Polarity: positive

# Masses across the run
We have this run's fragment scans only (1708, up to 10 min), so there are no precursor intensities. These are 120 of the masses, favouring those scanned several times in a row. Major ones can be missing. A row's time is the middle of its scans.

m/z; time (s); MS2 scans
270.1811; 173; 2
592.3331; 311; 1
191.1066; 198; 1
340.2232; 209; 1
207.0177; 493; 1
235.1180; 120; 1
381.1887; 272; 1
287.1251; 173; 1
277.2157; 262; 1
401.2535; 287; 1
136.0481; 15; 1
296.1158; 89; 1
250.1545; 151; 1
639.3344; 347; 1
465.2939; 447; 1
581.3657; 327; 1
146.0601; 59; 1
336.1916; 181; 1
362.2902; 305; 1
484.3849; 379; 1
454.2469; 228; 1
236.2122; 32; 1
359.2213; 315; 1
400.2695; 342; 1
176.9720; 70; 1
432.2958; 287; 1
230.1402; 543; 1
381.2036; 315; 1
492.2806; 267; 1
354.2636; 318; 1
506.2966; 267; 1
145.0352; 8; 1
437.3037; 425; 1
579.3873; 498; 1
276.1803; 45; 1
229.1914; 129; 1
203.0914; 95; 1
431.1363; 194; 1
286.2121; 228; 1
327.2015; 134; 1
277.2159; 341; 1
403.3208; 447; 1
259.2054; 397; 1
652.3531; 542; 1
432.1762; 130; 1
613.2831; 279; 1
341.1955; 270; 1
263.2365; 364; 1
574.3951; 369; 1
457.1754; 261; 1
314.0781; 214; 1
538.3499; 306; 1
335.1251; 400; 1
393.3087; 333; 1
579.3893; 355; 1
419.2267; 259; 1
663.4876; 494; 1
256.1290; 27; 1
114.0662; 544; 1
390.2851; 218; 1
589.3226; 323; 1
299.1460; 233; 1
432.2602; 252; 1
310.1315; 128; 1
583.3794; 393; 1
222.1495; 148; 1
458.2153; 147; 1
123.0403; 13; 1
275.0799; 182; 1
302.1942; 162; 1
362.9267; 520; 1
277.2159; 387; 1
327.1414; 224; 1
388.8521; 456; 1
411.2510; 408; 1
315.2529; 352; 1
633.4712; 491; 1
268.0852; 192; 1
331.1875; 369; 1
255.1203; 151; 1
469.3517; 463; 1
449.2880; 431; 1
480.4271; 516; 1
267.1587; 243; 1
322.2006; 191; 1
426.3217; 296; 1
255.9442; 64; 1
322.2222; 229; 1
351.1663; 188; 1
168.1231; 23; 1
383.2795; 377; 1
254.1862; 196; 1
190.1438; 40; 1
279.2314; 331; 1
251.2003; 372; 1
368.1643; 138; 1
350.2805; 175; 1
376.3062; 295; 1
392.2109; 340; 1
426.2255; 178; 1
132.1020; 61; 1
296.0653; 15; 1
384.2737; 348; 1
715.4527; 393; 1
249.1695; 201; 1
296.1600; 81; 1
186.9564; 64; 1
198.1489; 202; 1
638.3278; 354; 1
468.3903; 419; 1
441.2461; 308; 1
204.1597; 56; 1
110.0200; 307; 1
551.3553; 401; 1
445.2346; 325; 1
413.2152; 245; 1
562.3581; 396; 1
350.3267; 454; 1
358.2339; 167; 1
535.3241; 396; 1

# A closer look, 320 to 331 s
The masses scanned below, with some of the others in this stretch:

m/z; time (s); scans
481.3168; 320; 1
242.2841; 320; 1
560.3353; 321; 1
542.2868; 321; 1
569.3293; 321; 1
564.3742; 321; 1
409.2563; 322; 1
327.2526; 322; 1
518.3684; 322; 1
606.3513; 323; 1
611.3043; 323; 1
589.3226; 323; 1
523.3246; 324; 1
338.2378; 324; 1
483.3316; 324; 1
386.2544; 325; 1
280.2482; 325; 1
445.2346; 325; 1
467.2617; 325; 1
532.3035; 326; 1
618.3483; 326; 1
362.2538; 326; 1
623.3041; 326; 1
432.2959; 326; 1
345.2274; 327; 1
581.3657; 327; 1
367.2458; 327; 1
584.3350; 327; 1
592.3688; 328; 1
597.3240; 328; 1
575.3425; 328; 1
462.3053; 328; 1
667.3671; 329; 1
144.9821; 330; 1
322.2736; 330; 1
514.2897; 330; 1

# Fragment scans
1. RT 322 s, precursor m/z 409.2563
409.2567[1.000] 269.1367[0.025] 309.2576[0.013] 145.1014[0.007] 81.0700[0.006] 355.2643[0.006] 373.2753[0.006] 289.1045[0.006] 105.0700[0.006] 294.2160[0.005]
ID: Tentative composition C21H38NaO6+. This ion alone may not settle the call. Estimated probability 0.69.
Fragment ions:
- m/z 409.2567 C21H38NaO6+ precursor
- m/z 269.1367 C12H22NaO5+
- m/z 145.1014 C11H13+
- m/z 105.0700 C8H9+
- m/z 81.0700 C6H9+

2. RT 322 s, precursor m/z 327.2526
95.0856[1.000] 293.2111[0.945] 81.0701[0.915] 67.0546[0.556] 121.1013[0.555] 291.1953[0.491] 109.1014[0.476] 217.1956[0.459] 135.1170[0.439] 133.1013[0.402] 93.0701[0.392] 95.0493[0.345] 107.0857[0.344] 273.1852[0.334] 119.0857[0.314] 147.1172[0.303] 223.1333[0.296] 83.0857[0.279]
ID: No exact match. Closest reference: MG 18:3 ([M+H]+ 353.2686), shifted by -26.0157 (-C2H2). Ion C19H35O4+, neutral C19H34O4. The formula is firmer than the structure.
Fragment ions:
- m/z 217.1956 C16H25+
- m/z 147.1172 C11H15+
- m/z 135.1170 C10H15+
- m/z 133.1013 C10H13+
- m/z 121.1013 C9H13+
- m/z 119.0857 C9H11+
- m/z 109.1014 C8H13+
- m/z 107.0857 C8H11+
- m/z 95.0856 C7H11+
- m/z 93.0701 C7H9+
- m/z 83.0857 C6H11+
- m/z 81.0701 C6H9+
- m/z 67.0546 C5H7+

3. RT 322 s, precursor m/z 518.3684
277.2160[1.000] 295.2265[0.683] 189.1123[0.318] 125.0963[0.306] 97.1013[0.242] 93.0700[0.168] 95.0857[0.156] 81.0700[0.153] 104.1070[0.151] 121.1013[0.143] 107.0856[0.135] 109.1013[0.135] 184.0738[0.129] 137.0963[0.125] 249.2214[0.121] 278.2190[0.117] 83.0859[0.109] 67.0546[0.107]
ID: Formula candidates: C27H52NO8+, score 0.71. If C27H52NO8+: assigned product ions: 295.2265 C18H31O3+, 277.2160 C18H29O2+, 249.2214 C17H29O+, 189.1123 C9H17O4+, 137.0963 C9H13O+, 125.0963 C8H13O+, 121.1013 C9H13+, 109.1013 C8H13+, 107.0856 C8H11+, 97.1013 C7H13+, 95.0857 C7H11+, 93.0700 C7H9+, 83.0859 C6H11+, 81.0700 C6H9+, 67.0546 C5H7+.

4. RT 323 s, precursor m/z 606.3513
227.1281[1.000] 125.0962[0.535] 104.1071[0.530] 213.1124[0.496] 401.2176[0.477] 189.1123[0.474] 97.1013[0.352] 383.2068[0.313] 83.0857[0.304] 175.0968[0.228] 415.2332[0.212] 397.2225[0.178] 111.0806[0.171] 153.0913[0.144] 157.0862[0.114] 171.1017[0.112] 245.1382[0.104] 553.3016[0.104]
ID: The ion is C29H52NO12+. Estimated probability 0.98. Likely class: Glycerolipids.
Fragment ions:
- m/z 553.3016 C29H45O10+ (2 H2O + NH3 lost)
- m/z 415.2332 C21H35O8+
- m/z 401.2176 C20H33O8+
- m/z 397.2225 C21H33O7+
- m/z 383.2068 C20H31O7+
- m/z 245.1382 C12H21O5+
- m/z 227.1281 C12H19O4+
- m/z 213.1124 C11H17O4+
- m/z 189.1123 C9H17O4+
- m/z 175.0968 C8H15O4+
- m/z 171.1017 C9H15O3+
- m/z 157.0862 C8H13O3+
- m/z 153.0913 C9H13O2+
- m/z 125.0962 C8H13O+
- m/z 111.0806 C7H11O+
- m/z 97.1013 C7H13+
- m/z 83.0857 C6H11+

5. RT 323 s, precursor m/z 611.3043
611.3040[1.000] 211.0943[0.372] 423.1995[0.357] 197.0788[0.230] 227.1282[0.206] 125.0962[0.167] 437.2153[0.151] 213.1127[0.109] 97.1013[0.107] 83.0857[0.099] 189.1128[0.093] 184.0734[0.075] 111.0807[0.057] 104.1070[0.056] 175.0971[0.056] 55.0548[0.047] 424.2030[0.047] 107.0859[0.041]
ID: Tentative composition C29H48NaO12+.
Fragment ions:
- m/z 611.3040 C29H48NaO12+ precursor
- m/z 227.1282 C12H19O4+
- m/z 213.1127 C11H17O4+
- m/z 211.0943 C9H16NaO4+
- m/z 197.0788 C8H14NaO4+
- m/z 189.1128 C9H17O4+
- m/z 175.0971 C8H15O4+
- m/z 125.0962 C8H13O+
- m/z 111.0807 C7H11O+
- m/z 107.0859 C8H11+
- m/z 97.1013 C7H13+
- m/z 83.0857 C6H11+
- m/z 55.0548 C4H7+

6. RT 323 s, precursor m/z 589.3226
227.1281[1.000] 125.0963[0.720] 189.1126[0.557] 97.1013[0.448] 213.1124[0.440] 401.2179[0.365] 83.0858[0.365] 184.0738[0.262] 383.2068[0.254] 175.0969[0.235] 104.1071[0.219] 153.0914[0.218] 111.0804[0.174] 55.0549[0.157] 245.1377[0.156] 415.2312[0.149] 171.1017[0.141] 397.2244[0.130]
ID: Tentative composition C29H49O12+.
Fragment ions:
- m/z 415.2312 C21H35O8+
- m/z 401.2179 C20H33O8+
- m/z 397.2244 C21H33O7+
- m/z 383.2068 C20H31O7+
- m/z 245.1377 C12H21O5+
- m/z 227.1281 C12H19O4+
- m/z 213.1124 C11H17O4+
- m/z 189.1126 C9H17O4+
- m/z 175.0969 C8H15O4+
- m/z 171.1017 C9H15O3+
- m/z 153.0914 C9H13O2+
- m/z 125.0963 C8H13O+
- m/z 111.0804 C7H11O+
- m/z 97.1013 C7H13+
- m/z 83.0858 C6H11+
- m/z 55.0549 C4H7+

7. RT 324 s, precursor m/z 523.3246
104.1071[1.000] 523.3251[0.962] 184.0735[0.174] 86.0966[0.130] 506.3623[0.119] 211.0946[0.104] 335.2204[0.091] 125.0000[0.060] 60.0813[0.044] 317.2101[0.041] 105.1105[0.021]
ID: Small ions: 104.1071 C5H14NO+, 86.0966 C5H12N+.

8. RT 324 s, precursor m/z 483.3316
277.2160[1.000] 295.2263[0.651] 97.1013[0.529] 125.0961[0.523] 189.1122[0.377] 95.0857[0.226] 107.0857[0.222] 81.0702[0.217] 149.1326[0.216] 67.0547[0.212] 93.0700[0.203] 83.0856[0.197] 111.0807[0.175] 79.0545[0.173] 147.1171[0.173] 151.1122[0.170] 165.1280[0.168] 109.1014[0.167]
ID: Tentative composition C27H47O7+. This spectrum alone may not be enough to confirm it. Estimated probability 0.53.
Fragment ions:
- m/z 295.2263 C18H31O3+
- m/z 277.2160 C18H29O2+
- m/z 189.1122 C9H17O4+
- m/z 165.1280 C11H17O+
- m/z 151.1122 C10H15O+
- m/z 149.1326 C11H17+
- m/z 147.1171 C11H15+
- m/z 125.0961 C8H13O+
- m/z 111.0807 C7H11O+
- m/z 109.1014 C8H13+
- m/z 107.0857 C8H11+
- m/z 97.1013 C7H13+
- m/z 95.0857 C7H11+
- m/z 93.0700 C7H9+
- m/z 83.0856 C6H11+
- m/z 81.0702 C6H9+
- m/z 79.0545 C6H7+
- m/z 67.0547 C5H7+

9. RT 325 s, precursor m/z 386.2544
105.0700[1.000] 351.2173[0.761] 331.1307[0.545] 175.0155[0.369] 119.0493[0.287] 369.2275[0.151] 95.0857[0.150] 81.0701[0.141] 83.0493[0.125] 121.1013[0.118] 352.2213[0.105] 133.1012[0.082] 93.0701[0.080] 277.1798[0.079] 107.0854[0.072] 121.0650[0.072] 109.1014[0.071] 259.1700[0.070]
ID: Tentative composition C20H36NO6+. This ion alone may not settle the call. Estimated probability 0.73.
Fragment ions:
- m/z 369.2275 C20H33O6+ (NH3 lost)
- m/z 351.2173 C20H31O5+ (H2O + NH3 lost)
- m/z 277.1798 C17H25O3+
- m/z 259.1700 C17H23O2+
- m/z 133.1012 C10H13+
- m/z 121.1013 C9H13+
- m/z 121.0650 C8H9O+
- m/z 119.0493 C8H7O+
- m/z 109.1014 C8H13+
- m/z 107.0854 C8H11+
- m/z 105.0700 C8H9+
- m/z 95.0857 C7H11+
- m/z 93.0701 C7H9+
- m/z 83.0493 C5H7O+
- m/z 81.0701 C6H9+

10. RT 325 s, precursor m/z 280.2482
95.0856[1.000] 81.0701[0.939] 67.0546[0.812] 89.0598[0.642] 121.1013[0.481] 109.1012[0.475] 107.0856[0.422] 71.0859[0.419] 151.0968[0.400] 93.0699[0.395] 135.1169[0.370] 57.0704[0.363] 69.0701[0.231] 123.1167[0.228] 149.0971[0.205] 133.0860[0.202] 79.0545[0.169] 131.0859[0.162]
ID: Small ions: 79.0545 C6H7+, 71.0859 C5H11+, 69.0701 C5H9+, 67.0546 C5H7+, 57.0704 C4H9+.

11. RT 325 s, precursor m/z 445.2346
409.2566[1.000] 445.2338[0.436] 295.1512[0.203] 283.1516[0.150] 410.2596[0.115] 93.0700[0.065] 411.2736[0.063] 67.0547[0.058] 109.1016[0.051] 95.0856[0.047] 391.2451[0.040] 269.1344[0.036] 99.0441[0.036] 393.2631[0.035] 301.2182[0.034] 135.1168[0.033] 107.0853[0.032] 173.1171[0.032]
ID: Small ions: 109.1016 C8H13+, 93.0700 C7H9+, 67.0547 C5H7+.

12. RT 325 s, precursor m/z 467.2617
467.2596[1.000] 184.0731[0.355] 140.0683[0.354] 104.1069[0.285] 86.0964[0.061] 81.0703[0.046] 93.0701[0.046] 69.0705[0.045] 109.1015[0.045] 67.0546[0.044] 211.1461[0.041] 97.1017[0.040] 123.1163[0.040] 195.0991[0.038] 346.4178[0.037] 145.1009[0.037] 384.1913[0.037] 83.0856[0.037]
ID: Small ions: 145.1009 C11H13+, 123.1163 C9H15+, 109.1015 C8H13+, 104.1069 C5H14NO+, 97.1017 C7H13+, 93.0701 C7H9+, 86.0964 C5H12N+, 83.0856 C6H11+, 81.0703 C6H9+, 69.0705 C5H9+, 67.0546 C5H7+.

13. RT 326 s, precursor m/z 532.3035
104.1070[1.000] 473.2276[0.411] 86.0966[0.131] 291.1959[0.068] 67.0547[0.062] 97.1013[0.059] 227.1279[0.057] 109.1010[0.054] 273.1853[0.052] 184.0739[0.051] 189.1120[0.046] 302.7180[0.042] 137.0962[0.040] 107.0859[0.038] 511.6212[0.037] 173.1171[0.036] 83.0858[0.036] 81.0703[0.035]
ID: Ion C24H48NNaO8P+, likely [M+Na]+ of C24H48NO8P; structure open. Estimated probability 0.89. Likely class: Glycerophospholipids.
Fragment ions:
- m/z 473.2276 C21H39NaO8P+ (C3H9N lost)
- m/z 291.1959 C18H27O3+
- m/z 273.1853 C18H25O2+
- m/z 227.1279 C12H19O4+
- m/z 189.1120 C9H17O4+
- m/z 109.1010 C8H13+
- m/z 104.1070 C5H14NO+
- m/z 97.1013 C7H13+
- m/z 86.0966 C5H12N+
- m/z 67.0547 C5H7+

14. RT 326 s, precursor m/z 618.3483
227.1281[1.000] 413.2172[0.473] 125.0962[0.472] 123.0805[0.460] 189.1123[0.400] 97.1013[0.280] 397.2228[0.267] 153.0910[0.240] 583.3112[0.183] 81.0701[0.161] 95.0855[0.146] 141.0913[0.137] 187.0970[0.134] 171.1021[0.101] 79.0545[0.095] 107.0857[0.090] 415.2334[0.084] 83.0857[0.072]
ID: Losses from the precursor: H2O + NH3 to 583.3112. Formula candidates: C30H52NO12+, score 0.62. If C30H52NO12+: assigned ions: 583.3112 C30H47O11+, 415.2334 C21H35O8+, 413.2172 C21H33O8+, 397.2228 C21H33O7+, 227.1281 C12H19O4+, 189.1123 C9H17O4+, 187.0970 C9H15O4+, 171.1021 C9H15O3+, 153.0910 C9H13O2+, 141.0913 C8H13O2+, 125.0962 C8H13O+, 123.0805 C8H11O+, 107.0857 C8H11+, 97.1013 C7H13+, 95.0855 C7H11+, 83.0857 C6H11+, 81.0701 C6H9+, 79.0545 C6H7+.

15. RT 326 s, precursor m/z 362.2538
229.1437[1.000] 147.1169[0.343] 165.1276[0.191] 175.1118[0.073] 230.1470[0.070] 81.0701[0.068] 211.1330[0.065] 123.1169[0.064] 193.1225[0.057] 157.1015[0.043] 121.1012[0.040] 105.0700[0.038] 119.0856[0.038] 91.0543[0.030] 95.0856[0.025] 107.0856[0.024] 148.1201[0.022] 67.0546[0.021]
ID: Ion C18H36NO6+, likely [M+NH4]+ of C18H32O6; structure open. Estimated probability 0.75.
Fragment ions:
- m/z 229.1437 C12H21O4+
- m/z 193.1225 C12H17O2+
- m/z 175.1118 C12H15O+
- m/z 165.1276 C11H17O+
- m/z 157.1015 C12H13+
- m/z 147.1169 C11H15+
- m/z 123.1169 C9H15+
- m/z 81.0701 C6H9+

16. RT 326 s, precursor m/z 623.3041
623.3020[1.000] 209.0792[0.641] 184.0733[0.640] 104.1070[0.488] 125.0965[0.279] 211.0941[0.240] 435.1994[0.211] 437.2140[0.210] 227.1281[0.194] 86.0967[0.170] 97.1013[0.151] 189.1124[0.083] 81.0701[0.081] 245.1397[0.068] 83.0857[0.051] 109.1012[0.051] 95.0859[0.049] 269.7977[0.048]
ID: Small ions: 125.0965 C8H13O+, 109.1012 C8H13+, 104.1070 C5H14NO+, 97.1013 C7H13+, 95.0859 C7H11+, 86.0967 C5H12N+, 83.0857 C6H11+, 81.0701 C6H9+.

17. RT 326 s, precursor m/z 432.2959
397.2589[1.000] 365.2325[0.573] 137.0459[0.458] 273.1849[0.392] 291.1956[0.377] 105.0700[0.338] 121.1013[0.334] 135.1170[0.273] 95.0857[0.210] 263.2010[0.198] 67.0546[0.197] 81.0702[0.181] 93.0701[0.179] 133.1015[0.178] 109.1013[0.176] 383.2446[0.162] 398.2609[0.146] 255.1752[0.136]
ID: Tentative composition C22H42NO7+. This spectrum alone may not be enough to confirm it. Estimated probability 0.62.
Fragment ions:
- m/z 397.2589 C22H37O6+ (H2O + NH3 lost)
- m/z 383.2446 C21H35O6+
- m/z 365.2325 C21H33O5+
- m/z 135.1170 C10H15+
- m/z 133.1015 C10H13+
- m/z 121.1013 C9H13+
- m/z 109.1013 C8H13+
- m/z 105.0700 C8H9+
- m/z 95.0857 C7H11+
- m/z 93.0701 C7H9+
- m/z 81.0702 C6H9+
- m/z 67.0546 C5H7+

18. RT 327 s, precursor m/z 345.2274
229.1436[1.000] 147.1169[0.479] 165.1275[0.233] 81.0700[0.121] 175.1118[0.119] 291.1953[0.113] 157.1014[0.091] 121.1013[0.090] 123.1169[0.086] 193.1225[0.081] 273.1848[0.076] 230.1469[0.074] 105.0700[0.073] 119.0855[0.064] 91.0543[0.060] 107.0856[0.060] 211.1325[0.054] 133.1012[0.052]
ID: Elutes with scan 15, and the two masses fit one molecule, C18H32O6, as [M+NH4]+ there and [M+H]+ here. So this ion is probably C18H33O6+.
Fragment ions:
- m/z 291.1953 C18H27O3+ (3 H2O lost)
- m/z 273.1848 C18H25O2+
- m/z 229.1436 C12H21O4+
- m/z 211.1325 C12H19O3+
- m/z 175.1118 C12H15O+
- m/z 165.1275 C11H17O+
- m/z 157.1014 C12H13+
- m/z 147.1169 C11H15+
- m/z 133.1012 C10H13+
- m/z 123.1169 C9H15+
- m/z 121.1013 C9H13+
- m/z 119.0855 C9H11+
- m/z 107.0856 C8H11+
- m/z 105.0700 C8H9+
- m/z 91.0543 C7H7+
- m/z 81.0700 C6H9+

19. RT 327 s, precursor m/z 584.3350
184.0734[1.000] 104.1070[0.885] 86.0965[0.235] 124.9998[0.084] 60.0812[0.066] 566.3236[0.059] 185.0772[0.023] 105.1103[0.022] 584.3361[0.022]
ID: Tentatively the lipid LPC 22:6;O (C30H50NO8P, [M+H]+). Estimated probability 0.59.
Fragment ions:
- m/z 584.3361 C30H51NO8P+ precursor
- m/z 566.3236 C30H49NO7P+ (H2O lost)
- m/z 184.0734 C5H15NO4P+
- m/z 124.9998 C2H6O4P+
- m/z 104.1070 C5H14NO+
- m/z 86.0965 C5H12N+
- m/z 60.0812 C3H10N+

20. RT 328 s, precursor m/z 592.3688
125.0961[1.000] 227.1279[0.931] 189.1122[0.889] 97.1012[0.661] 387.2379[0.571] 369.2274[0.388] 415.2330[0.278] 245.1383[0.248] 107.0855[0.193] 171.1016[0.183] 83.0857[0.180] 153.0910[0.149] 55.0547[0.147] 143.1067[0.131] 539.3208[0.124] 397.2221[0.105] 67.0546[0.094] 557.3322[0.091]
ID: Ion C29H54NO11+, likely [M+NH4]+ of C29H50O11; structure open. Estimated probability 1.00.
Fragment ions:
- m/z 557.3322 C29H49O10+ (H2O + NH3 lost)
- m/z 539.3208 C29H47O9+ (2 H2O + NH3 lost)
- m/z 415.2330 C21H35O8+
- m/z 387.2379 C20H35O7+
- m/z 369.2274 C20H33O6+
- m/z 245.1383 C12H21O5+
- m/z 227.1279 C12H19O4+
- m/z 189.1122 C9H17O4+
- m/z 171.1016 C9H15O3+
- m/z 153.0910 C9H13O2+
- m/z 143.1067 C8H15O2+
- m/z 125.0961 C8H13O+
- m/z 107.0855 C8H11+
- m/z 97.1012 C7H13+
- m/z 83.0857 C6H11+
- m/z 67.0546 C5H7+
- m/z 55.0547 C4H7+

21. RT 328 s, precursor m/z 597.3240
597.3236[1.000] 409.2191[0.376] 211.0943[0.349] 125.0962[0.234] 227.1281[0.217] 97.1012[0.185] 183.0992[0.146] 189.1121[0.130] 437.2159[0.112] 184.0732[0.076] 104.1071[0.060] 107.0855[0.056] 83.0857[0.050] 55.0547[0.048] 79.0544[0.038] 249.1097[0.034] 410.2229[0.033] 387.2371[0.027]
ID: Comes out with scan 20, and together they fit one molecule, C29H50O11, as [M+NH4]+ there and [M+Na]+ here. That would make the ion C29H50NaO11+.
Fragment ions:
- m/z 597.3236 C29H50NaO11+ precursor
- m/z 437.2159 C21H34NaO8+
- m/z 409.2191 C20H34NaO7+
- m/z 249.1097 C12H18NaO4+
- m/z 227.1281 C12H19O4+
- m/z 211.0943 C9H16NaO4+
- m/z 189.1121 C9H17O4+
- m/z 183.0992 C8H16NaO3+
- m/z 125.0962 C8H13O+
- m/z 107.0855 C8H11+
- m/z 97.1012 C7H13+
- m/z 83.0857 C6H11+
- m/z 79.0544 C6H7+
- m/z 55.0547 C4H7+

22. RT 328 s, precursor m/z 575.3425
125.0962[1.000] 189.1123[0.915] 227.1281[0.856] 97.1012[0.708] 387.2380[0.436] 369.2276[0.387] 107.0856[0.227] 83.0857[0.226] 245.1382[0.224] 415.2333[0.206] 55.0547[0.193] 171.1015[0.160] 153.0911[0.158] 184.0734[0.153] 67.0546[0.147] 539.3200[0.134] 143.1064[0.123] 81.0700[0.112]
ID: Appears at about the same time as scan 20, and together they fit one molecule, C29H50O11, as [M+NH4]+ there and [M+H]+ here. That would make the ion C29H51O11+.
Fragment ions:
- m/z 539.3200 C29H47O9+ (2 H2O lost)
- m/z 415.2333 C21H35O8+
- m/z 387.2380 C20H35O7+
- m/z 369.2276 C20H33O6+
- m/z 245.1382 C12H21O5+
- m/z 227.1281 C12H19O4+
- m/z 189.1123 C9H17O4+
- m/z 171.1015 C9H15O3+
- m/z 153.0911 C9H13O2+
- m/z 143.1064 C8H15O2+
- m/z 125.0962 C8H13O+
- m/z 107.0856 C8H11+
- m/z 97.1012 C7H13+
- m/z 83.0857 C6H11+
- m/z 81.0700 C6H9+
- m/z 67.0546 C5H7+
- m/z 55.0547 C4H7+

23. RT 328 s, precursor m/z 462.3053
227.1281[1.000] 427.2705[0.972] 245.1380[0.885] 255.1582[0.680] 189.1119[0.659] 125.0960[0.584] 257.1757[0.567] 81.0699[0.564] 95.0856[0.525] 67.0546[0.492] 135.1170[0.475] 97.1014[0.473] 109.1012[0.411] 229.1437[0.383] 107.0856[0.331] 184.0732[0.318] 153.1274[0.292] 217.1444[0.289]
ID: Losses from the precursor: H2O + NH3 to 427.2705. Formula candidates: C23H44NO8+, score 0.75. If C23H44NO8+: fragments: 427.2705 C23H39O7+, 257.1757 C14H25O4+, 255.1582 C14H23O4+, 245.1380 C12H21O5+, 229.1437 C12H21O4+, 227.1281 C12H19O4+, 217.1444 C11H21O4+, 189.1119 C9H17O4+, 153.1274 C10H17O+, 135.1170 C10H15+, 125.0960 C8H13O+, 109.1012 C8H13+, 107.0856 C8H11+, 97.1014 C7H13+, 95.0856 C7H11+, 81.0699 C6H9+, 67.0546 C5H7+.

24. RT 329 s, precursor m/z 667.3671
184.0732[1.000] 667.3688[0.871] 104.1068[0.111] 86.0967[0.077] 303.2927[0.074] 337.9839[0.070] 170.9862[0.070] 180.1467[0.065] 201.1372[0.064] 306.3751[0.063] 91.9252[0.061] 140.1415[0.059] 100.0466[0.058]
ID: Small ions: 104.1068 C5H14NO+, 86.0967 C5H12N+.

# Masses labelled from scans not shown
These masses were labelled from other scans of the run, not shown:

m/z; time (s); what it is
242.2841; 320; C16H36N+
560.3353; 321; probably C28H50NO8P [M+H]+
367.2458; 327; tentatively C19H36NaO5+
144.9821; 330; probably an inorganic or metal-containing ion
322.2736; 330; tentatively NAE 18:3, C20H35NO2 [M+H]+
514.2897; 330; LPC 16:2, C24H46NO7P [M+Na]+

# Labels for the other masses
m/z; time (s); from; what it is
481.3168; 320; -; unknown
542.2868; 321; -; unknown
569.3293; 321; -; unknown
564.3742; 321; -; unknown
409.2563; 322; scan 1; tentatively C21H38NaO6+
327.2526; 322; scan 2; probably C19H34O4 [M+H]+
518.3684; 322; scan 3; unknown
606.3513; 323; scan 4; C29H52NO12+
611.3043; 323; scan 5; tentatively C29H48NaO12+
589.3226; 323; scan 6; tentatively C29H49O12+
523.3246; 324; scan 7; unknown
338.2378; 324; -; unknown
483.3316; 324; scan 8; tentatively C27H47O7+
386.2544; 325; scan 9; tentatively C20H36NO6+
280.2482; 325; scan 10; unknown
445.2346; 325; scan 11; unknown
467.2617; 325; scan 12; unknown
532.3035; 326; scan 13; probably C24H48NO8P [M+Na]+
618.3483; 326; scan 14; unknown
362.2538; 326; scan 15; probably C18H32O6 [M+NH4]+
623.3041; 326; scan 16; unknown
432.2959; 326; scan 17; tentatively C22H42NO7+
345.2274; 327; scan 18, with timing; probably [M+H]+ of the molecule that gives 362.2538 (C18H32O6)
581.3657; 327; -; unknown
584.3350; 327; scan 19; tentatively LPC 22:6;O, C30H50NO8P [M+H]+
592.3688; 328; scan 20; probably C29H50O11 [M+NH4]+
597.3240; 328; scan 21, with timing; probably [M+Na]+ of the molecule that gives 592.3688 (C29H50O11)
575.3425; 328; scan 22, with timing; probably [M+H]+ of the molecule that gives 592.3688 (C29H50O11)
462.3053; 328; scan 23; unknown
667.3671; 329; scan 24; unknown

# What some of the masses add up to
- At 326 s, 2 masses probably come from one molecule, C18H32O6: 362.2538 [M+NH4]+ and 345.2274 [M+H]+.
- At 328 s, 3 masses probably come from one molecule, C29H50O11: 592.3688 [M+NH4]+, 575.3425 [M+H]+ and 597.3240 [M+Na]+.